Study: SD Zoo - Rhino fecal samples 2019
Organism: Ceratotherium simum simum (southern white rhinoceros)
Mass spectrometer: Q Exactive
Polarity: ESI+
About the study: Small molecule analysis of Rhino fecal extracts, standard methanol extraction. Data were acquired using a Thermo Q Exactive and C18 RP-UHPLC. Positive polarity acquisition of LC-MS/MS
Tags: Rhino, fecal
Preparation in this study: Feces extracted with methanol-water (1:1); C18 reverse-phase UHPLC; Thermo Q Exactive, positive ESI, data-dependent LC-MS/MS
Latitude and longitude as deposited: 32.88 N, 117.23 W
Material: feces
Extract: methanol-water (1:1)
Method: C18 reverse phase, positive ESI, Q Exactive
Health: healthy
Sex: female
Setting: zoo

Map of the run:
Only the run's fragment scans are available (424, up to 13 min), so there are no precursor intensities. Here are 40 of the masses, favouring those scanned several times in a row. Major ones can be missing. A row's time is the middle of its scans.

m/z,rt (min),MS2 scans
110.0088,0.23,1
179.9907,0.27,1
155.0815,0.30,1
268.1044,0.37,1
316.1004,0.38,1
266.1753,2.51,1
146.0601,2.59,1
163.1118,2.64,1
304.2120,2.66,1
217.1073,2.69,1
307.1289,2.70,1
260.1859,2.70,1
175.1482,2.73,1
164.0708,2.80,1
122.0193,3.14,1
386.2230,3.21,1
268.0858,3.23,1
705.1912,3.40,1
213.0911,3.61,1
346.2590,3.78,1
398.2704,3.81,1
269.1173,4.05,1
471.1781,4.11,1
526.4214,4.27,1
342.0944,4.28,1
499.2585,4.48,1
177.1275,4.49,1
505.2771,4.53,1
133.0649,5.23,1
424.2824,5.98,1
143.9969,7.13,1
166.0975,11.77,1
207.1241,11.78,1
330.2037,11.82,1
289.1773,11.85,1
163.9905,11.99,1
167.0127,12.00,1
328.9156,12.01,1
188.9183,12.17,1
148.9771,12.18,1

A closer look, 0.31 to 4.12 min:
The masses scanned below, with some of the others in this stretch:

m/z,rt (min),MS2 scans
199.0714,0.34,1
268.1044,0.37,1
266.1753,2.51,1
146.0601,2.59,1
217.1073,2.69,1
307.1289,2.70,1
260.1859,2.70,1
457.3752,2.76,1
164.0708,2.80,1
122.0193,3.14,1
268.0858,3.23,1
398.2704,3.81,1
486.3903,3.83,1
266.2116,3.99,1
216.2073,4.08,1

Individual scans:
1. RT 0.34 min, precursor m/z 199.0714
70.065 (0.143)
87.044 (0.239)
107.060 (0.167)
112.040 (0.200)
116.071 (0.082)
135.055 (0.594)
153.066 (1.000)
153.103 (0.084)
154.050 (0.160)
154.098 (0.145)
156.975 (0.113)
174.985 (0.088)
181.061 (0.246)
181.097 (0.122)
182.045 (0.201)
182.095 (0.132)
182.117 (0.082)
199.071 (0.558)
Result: Likely formula C8H10N2O4 ([M+H]+, ion C8H11N2O4+). Confidence 0.86.
Assigned peaks:
  m/z 70.065 C4H8N+ (C4H3NO4 lost)
  m/z 87.044 C4H7O2+ (C4H4N2O2 lost)
  m/z 107.060 C6H7N2+ (C2H4O4 lost)
  m/z 112.040 C5H6NO2+ (C3H5NO2 lost)
  m/z 116.071 C5H10NO2+ (C3HNO2 lost)
  m/z 135.055 C7H7N2O+ (CH2O2 + H2O lost)
  m/z 153.066 C7H9N2O2+ (CH2O2 lost)
  m/z 154.050 C7H8NO3+ (CH3NO lost)
  m/z 181.061 C8H9N2O3+ (H2O lost)
  m/z 182.045 C8H8NO4+ (NH3 lost)
  m/z 199.071 C8H11N2O4+ precursor

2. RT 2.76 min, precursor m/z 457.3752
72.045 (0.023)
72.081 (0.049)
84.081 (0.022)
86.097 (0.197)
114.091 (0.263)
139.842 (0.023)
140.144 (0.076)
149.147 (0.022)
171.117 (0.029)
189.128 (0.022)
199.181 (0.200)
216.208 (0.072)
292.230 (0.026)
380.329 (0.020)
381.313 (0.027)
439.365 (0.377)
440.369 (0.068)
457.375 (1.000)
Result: Formula C24H48N4O4 ([M+H]+), rings plus double bonds: 3. No structure assigned.
Assigned peaks:
  m/z 72.045 C3H6NO+
  m/z 72.081 C4H10N+
  m/z 84.081 C5H10N+
  m/z 86.097 C5H12N+
  m/z 114.091 C6H12NO+
  m/z 140.144 C9H18N+
  m/z 171.117 C13H15+
  m/z 189.128 C13H17O+
  m/z 199.181 C11H23N2O+
  m/z 216.208 C11H26N3O+
  m/z 439.365 C24H47N4O3+ (H2O lost)
  m/z 457.375 C24H49N4O4+ precursor

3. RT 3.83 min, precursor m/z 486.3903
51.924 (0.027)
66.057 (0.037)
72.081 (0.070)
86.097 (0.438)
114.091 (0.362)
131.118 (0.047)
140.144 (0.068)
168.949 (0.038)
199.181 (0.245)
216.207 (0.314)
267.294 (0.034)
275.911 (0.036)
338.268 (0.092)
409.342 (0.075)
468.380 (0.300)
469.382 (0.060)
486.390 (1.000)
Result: Composition C26H52N3O5+; not identified further. Confidence 0.97.
Assigned peaks:
  m/z 72.081 C4H10N+
  m/z 86.097 C5H12N+
  m/z 114.091 C6H12NO+
  m/z 131.118 C6H15N2O+
  m/z 140.144 C9H18N+
  m/z 199.181 C11H23N2O+
  m/z 216.207 C11H26N3O+
  m/z 338.268 C20H36NO3+ (C6H16N2O2 lost)
  m/z 409.342 C24H45N2O3+ (C2H7NO2 lost)
  m/z 468.380 C26H50N3O4+ (H2O lost)
  m/z 486.390 C26H52N3O5+ precursor

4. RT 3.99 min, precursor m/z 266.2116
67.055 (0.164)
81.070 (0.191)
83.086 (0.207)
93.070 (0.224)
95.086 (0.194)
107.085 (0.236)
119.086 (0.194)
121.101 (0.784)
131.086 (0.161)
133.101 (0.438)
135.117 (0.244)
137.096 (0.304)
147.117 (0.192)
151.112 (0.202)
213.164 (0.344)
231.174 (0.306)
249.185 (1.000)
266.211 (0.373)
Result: Composition C16H28NO2+; not identified further. Confidence 0.99.
Assigned peaks:
  m/z 67.055 C5H7+ (C11H21NO2 lost)
  m/z 81.070 C6H9+ (C10H19NO2 lost)
  m/z 83.086 C6H11+ (C10H17NO2 lost)
  m/z 93.070 C7H9+ (C9H19NO2 lost)
  m/z 95.086 C7H11+ (C9H17NO2 lost)
  m/z 107.085 C8H11+ (C8H17NO2 lost)
  m/z 119.086 C9H11+ (C7H17NO2 lost)
  m/z 121.101 C9H13+ (C7H15NO2 lost)
  m/z 131.086 C10H11+
  m/z 133.101 C10H13+ (C6H15NO2 lost)
  m/z 135.117 C10H15+ (C6H13NO2 lost)
  m/z 137.096 C9H13O+ (C7H15NO lost)
  m/z 147.117 C11H15+ (C5H13NO2 lost)
  m/z 151.112 C10H15O+ (C6H13NO lost)
  m/z 213.164 C16H21+ (2 H2O + NH3 lost)
  m/z 231.174 C16H23O+ (H2O + NH3 lost)
  m/z 249.185 C16H25O2+ (NH3 lost)
  m/z 266.211 C16H28NO2+ precursor

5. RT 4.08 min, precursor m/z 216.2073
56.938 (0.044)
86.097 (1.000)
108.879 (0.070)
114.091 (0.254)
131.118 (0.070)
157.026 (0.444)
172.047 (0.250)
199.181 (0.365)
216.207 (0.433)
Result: Likely formula C11H25N3O ([M+H]+, ion C11H26N3O+). Confidence 0.95.
Chance of each structure for C11H25N3O [M+H]+:
  6-amino-N-(5-aminopentyl)hexanamide, NCCCCCNC(=O)CCCCCN (0.20)
  something else (0.80)
Assigned peaks:
  m/z 86.097 C5H12N+ (C6H14N2O lost)
  m/z 114.091 C6H12NO+ (C5H14N2 lost)
  m/z 131.118 C6H15N2O+ (C5H11N lost)
  m/z 199.181 C11H23N2O+ (NH3 lost)
  m/z 216.207 C11H26N3O+ precursor

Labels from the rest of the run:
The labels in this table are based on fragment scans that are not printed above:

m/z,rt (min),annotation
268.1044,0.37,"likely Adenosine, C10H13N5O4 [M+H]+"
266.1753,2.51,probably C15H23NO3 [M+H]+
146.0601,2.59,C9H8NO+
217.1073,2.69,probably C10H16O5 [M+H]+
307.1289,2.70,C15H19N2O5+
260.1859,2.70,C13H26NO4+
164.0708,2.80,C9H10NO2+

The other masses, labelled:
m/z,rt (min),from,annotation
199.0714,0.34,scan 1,probably C8H10N2O4 [M+H]+
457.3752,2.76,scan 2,probably C24H48N4O4 [M+H]+
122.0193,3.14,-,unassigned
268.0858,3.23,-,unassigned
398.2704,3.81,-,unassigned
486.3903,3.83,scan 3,C26H52N3O5+
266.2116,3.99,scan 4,C16H28NO2+
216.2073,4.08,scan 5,probably C11H25N3O [M+H]+